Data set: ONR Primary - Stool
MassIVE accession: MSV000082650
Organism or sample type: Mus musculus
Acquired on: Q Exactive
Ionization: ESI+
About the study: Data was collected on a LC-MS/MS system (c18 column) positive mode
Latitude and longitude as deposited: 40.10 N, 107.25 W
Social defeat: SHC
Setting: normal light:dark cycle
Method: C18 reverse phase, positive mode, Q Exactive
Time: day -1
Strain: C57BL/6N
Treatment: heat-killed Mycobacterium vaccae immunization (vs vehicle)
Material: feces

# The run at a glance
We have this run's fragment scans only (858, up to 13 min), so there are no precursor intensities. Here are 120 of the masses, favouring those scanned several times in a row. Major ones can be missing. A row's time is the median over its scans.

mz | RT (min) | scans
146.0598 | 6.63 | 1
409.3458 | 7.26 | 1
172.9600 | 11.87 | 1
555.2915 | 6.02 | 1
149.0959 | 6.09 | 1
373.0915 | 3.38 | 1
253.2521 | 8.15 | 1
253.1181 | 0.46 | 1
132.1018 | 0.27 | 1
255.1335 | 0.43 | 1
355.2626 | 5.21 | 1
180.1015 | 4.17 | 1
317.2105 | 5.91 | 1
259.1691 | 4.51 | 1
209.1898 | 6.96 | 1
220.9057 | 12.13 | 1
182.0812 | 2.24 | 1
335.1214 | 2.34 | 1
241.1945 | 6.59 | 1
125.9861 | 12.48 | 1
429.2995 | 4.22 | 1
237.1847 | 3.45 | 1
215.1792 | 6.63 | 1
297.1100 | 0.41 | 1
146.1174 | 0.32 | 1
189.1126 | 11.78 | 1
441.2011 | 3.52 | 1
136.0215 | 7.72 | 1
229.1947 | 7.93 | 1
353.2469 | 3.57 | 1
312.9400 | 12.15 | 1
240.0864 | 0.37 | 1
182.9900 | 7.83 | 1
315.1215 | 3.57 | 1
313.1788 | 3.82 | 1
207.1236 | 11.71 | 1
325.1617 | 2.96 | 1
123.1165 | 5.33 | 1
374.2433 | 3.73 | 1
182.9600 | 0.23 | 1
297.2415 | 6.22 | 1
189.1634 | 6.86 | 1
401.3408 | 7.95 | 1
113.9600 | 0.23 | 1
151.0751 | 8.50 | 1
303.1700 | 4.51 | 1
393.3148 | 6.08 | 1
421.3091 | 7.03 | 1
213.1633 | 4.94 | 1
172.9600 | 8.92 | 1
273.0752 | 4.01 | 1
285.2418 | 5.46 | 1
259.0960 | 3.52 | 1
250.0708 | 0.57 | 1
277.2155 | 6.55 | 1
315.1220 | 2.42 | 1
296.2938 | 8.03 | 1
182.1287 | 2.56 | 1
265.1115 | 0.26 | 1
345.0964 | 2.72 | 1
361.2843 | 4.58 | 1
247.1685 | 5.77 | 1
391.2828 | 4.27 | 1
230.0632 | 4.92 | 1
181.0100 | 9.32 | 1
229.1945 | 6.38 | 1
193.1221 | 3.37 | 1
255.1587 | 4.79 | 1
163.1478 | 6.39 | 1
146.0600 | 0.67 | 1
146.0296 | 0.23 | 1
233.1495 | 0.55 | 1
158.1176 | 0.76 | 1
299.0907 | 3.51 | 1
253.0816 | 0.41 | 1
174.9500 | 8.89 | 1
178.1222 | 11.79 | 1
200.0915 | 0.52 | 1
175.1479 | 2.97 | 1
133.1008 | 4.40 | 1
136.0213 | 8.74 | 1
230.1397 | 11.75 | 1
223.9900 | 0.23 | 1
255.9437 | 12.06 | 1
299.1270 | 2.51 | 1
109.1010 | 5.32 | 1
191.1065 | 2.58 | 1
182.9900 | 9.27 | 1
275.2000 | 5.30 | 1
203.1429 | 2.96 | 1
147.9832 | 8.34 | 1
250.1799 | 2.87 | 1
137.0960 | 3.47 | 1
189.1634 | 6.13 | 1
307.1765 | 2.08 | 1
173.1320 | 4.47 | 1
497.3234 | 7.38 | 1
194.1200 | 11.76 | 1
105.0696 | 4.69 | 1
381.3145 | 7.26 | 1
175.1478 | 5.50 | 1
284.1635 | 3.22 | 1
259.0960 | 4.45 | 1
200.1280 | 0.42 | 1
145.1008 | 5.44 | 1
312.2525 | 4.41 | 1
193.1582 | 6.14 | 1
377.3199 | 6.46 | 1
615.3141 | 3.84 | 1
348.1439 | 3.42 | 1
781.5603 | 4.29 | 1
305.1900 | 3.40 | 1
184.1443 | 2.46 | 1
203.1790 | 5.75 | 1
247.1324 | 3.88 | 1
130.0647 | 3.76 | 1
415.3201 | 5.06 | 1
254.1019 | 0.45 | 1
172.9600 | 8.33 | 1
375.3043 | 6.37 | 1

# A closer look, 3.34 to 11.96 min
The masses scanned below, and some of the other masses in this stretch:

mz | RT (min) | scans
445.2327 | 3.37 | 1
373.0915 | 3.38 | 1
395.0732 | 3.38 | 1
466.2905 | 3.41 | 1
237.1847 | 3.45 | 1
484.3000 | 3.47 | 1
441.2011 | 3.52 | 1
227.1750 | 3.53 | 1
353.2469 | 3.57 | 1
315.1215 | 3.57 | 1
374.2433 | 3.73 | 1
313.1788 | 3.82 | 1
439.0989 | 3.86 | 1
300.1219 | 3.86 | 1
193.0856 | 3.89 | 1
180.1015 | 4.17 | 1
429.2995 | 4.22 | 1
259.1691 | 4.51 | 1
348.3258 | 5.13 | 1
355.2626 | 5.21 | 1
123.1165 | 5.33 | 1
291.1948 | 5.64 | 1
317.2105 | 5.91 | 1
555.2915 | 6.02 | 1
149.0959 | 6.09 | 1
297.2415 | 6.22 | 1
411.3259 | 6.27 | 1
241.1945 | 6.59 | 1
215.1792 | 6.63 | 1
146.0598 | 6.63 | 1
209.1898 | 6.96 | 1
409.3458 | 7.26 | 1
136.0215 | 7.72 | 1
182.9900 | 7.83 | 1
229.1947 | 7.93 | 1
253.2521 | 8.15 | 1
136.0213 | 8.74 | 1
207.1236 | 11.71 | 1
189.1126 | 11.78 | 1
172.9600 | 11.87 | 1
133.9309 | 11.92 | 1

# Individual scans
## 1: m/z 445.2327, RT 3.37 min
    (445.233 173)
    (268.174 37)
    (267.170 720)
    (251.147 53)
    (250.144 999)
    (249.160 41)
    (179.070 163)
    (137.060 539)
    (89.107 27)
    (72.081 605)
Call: [M+H]+ of C24H32N2O6; best candidate, uncertain: JBIR-94, COc1cc(CCC(=O)NCCCCNC(=O)CCc2ccc(O)c(OC)c2)ccc1O.
Annotated peaks: m/z 445.233 C24H33N2O6+ (precursor) | m/z 267.170 C14H23N2O3+ | m/z 250.144 C14H20NO3+ | m/z 249.160 C14H21N2O2+ | m/z 179.070 C10H11O3+ | m/z 137.060 C8H9O2+ | m/z 72.081 C4H10N+
Possible structures for C24H32N2O6 [M+H]+ (probability): JBIR-94, COc1cc(CCC(=O)NCCCCNC(=O)CCc2ccc(O)c(OC)c2)ccc1O, p=0.70 | something else, p=0.30

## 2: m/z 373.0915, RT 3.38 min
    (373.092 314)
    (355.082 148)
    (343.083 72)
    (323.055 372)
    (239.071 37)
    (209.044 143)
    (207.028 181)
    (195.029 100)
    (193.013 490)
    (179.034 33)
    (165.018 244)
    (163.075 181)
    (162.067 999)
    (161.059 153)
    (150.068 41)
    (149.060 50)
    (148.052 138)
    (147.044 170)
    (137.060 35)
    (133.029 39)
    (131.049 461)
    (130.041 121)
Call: Likely formula C19H16O8 ([M+H]+, ion C19H17O8+). Likely class: Coumarinolignans.
Annotated peaks: m/z 373.092 C19H17O8+ (precursor) | m/z 355.082 C19H15O7+ (H2O lost) | m/z 343.083 C18H15O7+ (CH2O lost) | m/z 323.055 C18H11O6+ | m/z 209.044 C10H9O5+ | m/z 207.028 C10H7O5+ | m/z 195.029 C9H7O5+ | m/z 193.013 C9H5O5+ | m/z 165.018 C8H5O4+ | m/z 163.075 C10H11O2+ | m/z 162.067 C10H10O2+• | m/z 161.059 C10H9O2+ | m/z 149.060 C9H9O2+ | m/z 148.052 C9H8O2+• | m/z 147.044 C9H7O2+ | m/z 131.049 C9H7O+ | m/z 130.041 C9H6O+•

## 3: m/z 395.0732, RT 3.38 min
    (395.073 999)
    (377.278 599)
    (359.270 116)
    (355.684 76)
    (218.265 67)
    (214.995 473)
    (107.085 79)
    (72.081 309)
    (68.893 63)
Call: Comes out with scan 2, and together they fit one molecule, C19H16O8, as [M+H]+ there and [M+Na]+ here. That would make the ion C19H16NaO8+.

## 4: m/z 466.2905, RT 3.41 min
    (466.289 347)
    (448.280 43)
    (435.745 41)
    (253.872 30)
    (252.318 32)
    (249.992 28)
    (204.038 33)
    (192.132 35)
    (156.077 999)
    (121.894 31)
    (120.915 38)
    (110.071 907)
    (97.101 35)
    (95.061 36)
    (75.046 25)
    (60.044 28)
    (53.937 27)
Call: Likely formula C24H39N3O6 ([M+H]+, ion C24H40N3O6+).
Annotated peaks: m/z 466.289 C24H40N3O6+ (precursor) | m/z 448.280 C24H38N3O5+ (H2O lost) | m/z 156.077 C6H10N3O2+ | m/z 110.071 C5H8N3+

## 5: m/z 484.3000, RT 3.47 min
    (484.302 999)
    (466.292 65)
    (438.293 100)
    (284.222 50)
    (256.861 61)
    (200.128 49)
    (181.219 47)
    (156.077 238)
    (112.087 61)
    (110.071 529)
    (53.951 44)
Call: Likely formula C24H41N3O7 ([M+H]+, ion C24H42N3O7+). Likely class: Carboxylic acids and derivatives.
Annotated peaks: m/z 484.302 C24H42N3O7+ (precursor) | m/z 466.292 C24H40N3O6+ (H2O lost) | m/z 284.222 C16H30NO3+ | m/z 200.128 C10H18NO3+ | m/z 156.077 C6H10N3O2+ | m/z 112.087 C5H10N3+ | m/z 110.071 C5H8N3+
Possible structures for C24H41N3O7 [M+H]+ (probability): CC(CCCCCCCCCC(=O)NC(Cc1cnc[nH]1)C(=O)O)OC1OC(C)C(O)CC1O (in silico), p=0.11 | something else, p=0.89

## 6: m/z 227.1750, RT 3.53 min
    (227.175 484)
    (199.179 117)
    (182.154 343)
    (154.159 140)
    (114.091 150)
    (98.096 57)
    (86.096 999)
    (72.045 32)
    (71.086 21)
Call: The ion is C12H23N2O2+. Likely class: Carboxylic acids and derivatives.
Annotated peaks: m/z 227.175 C12H23N2O2+ (precursor) | m/z 182.154 C11H20NO+ (CH3NO lost) | m/z 154.159 C10H20N+ (C2H3NO2 lost) | m/z 114.091 C6H12NO+ | m/z 98.096 C6H12N+ | m/z 86.096 C5H12N+

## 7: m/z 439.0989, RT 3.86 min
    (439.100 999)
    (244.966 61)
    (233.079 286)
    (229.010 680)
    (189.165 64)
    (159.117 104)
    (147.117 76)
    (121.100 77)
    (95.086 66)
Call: Tentatively Cleomiscosin C, COc1cc(C2Oc3c(OC)cc4ccc(=O)oc4c3OC2CO)cc(OC)c1O or a related isomer (C21H20O9, [M+Na]+).
Annotated peaks: m/z 439.100 C21H20NaO9+ (precursor) | m/z 233.079 C11H14NaO4+ | m/z 229.010 C10H6NaO5+ | m/z 159.117 C12H15+ | m/z 147.117 C11H15+ | m/z 121.100 C9H13+ | m/z 95.086 C7H11+
Possible structures for C21H20O9 [M+Na]+ (probability): Cleomiscosin C, COc1cc(C2Oc3c(OC)cc4ccc(=O)oc4c3OC2CO)cc(OC)c1O, p=0.22 | Aleuritin, COc1cc(C2Oc3c(OC)cc4oc(=O)ccc4c3OC2CO)cc(OC)c1O, p=0.11 | Clemiscosin D, COc1cc(C2Oc3c(c(OC)cc4ccc(=O)oc34)OC2CO)cc(OC)c1O, p=0.08 | something else, p=0.59

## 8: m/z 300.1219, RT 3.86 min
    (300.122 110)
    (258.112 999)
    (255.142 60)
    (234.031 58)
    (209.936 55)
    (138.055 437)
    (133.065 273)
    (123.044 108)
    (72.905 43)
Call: Likely formula C17H17NO4 ([M+H]+, ion C17H18NO4+).
Annotated peaks: m/z 300.122 C17H18NO4+ (precursor) | m/z 258.112 C15H16NO3+ (C2H2O lost) | m/z 138.055 C7H8NO2+ | m/z 133.065 C9H9O+ | m/z 123.044 C7H7O2+
Possible structures for C17H17NO4 [M+H]+ (probability): CC(=O)N1CC(c2ccc(O)cc2)Cc2c(O)cc(O)cc21 (in silico), p=0.06 | CC(=O)Nc1cc2c(cc1O)OCC(c1ccc(O)cc1)C2 (in silico), p=0.05 | something else, p=0.89

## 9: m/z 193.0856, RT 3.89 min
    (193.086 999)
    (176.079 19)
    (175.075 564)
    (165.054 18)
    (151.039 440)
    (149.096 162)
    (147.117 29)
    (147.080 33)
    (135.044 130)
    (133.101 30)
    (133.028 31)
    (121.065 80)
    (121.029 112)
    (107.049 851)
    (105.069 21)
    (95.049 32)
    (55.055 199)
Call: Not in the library, but it fragments like Auxofuran (CCCc1coc2c1C(O)CCC2=O) offset by -2.0157 = -H2. Ion C11H13O3+, neutral C11H12O3. Most simply two fewer hydrogens (one more ring or double bond), position undetermined. The link is tentative.
Annotated peaks: m/z 193.086 C11H13O3+ (precursor) | m/z 175.075 C11H11O2+ (H2O lost) | m/z 149.096 C10H13O+ (CO2 lost) | m/z 147.080 C10H11O+ (CH2O2 lost) | m/z 135.044 C8H7O2+ (C3H6O lost) | m/z 133.028 C8H5O2+ (C3H8O lost) | m/z 121.029 C7H5O2+ (C4H8O lost) | m/z 107.049 C7H7O+ (C4H6O2 lost) | m/z 55.055 C4H7+

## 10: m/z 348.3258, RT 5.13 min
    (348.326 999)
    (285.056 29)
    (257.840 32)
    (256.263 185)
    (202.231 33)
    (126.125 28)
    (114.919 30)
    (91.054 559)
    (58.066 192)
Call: Likely formula C23H42NO ([M]+, ion C23H42NO+). Likely class: Benzene and substituted derivatives.
Annotated peaks: m/z 348.326 C23H42NO+ (precursor) | m/z 256.263 C16H34NO+ (C7H8 lost) | m/z 91.054 C7H7+ | m/z 58.066 C3H8N+
Possible structures for C23H42NO [M]+ (probability): CCCCCCCCCCCCC(O)C[N+](C)(C)Cc1ccccc1 (in silico), p=0.16 | something else, p=0.84

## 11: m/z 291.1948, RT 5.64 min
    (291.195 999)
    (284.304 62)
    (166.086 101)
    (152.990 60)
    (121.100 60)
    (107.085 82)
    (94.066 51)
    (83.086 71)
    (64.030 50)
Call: The ion is C18H27O3+. This scan alone may not settle the call.

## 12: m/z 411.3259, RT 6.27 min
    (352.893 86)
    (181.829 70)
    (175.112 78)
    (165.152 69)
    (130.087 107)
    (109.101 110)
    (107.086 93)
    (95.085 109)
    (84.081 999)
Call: Low-mass fragments fit 130.087 C6H12NO2+, 109.101 C8H13+, 107.086 C8H11+, 95.085 C7H11+, 84.081 C5H10N+. No formula scored well. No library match.

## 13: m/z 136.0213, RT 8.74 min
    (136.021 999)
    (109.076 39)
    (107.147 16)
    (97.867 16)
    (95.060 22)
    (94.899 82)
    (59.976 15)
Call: No formula scored well. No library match.

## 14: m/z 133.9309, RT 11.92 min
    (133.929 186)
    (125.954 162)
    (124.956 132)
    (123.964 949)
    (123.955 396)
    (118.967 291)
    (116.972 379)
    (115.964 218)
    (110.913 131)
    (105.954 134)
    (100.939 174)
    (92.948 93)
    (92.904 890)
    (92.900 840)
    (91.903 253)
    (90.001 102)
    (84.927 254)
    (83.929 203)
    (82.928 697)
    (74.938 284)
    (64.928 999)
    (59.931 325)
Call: Reads as inorganic or metal-containing ion.

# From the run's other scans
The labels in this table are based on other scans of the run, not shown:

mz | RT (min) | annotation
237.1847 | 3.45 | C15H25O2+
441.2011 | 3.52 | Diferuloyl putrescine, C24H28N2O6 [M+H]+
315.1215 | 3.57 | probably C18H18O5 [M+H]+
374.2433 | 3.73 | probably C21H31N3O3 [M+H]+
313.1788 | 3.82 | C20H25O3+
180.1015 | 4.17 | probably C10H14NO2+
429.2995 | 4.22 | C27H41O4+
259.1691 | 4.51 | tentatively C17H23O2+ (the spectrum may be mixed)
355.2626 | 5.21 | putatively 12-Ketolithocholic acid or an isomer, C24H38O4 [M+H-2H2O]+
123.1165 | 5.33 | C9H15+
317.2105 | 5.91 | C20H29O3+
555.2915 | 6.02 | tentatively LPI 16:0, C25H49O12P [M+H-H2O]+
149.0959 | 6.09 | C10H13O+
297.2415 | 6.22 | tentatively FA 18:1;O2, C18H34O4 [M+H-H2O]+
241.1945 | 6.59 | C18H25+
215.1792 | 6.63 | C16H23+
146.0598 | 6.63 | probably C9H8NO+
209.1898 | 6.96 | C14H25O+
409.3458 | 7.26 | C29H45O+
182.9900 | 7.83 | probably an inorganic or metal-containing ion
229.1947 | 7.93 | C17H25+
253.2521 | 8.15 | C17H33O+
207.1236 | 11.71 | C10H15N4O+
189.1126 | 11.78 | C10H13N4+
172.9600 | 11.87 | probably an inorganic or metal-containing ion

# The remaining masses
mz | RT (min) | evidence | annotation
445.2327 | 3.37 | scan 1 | tentatively JBIR-94, C24H32N2O6 [M+H]+
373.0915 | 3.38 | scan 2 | probably C19H16O8 [M+H]+
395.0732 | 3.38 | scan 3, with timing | probably [M+Na]+ of the molecule that gives 373.0915 (C19H16O8)
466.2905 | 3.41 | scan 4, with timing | probably [M+H-H2O]+ of the molecule that gives 484.3000 (C24H41N3O7)
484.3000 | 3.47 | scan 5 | probably C24H41N3O7 [M+H]+
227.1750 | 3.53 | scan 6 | C12H23N2O2+
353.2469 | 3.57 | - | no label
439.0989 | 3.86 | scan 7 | tentatively Cleomiscosin C or an isomer, C21H20O9 [M+Na]+
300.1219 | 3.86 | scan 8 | probably C17H17NO4 [M+H]+
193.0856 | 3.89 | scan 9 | C11H13O3+
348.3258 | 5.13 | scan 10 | probably C23H42NO [M]+
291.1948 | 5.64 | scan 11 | probably C18H27O3+
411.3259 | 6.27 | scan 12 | no label
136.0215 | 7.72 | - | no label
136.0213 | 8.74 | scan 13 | no label
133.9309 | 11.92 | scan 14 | probably an inorganic or metal-containing ion

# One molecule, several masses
- At 3.38 min, 2 masses probably come from one molecule, C19H16O8: 373.0915 [M+H]+ and 395.0732 [M+Na]+.
- At 3.47 min, 2 masses probably come from one molecule, C24H41N3O7: 484.3000 [M+H]+ and 466.2905 [M+H-H2O]+.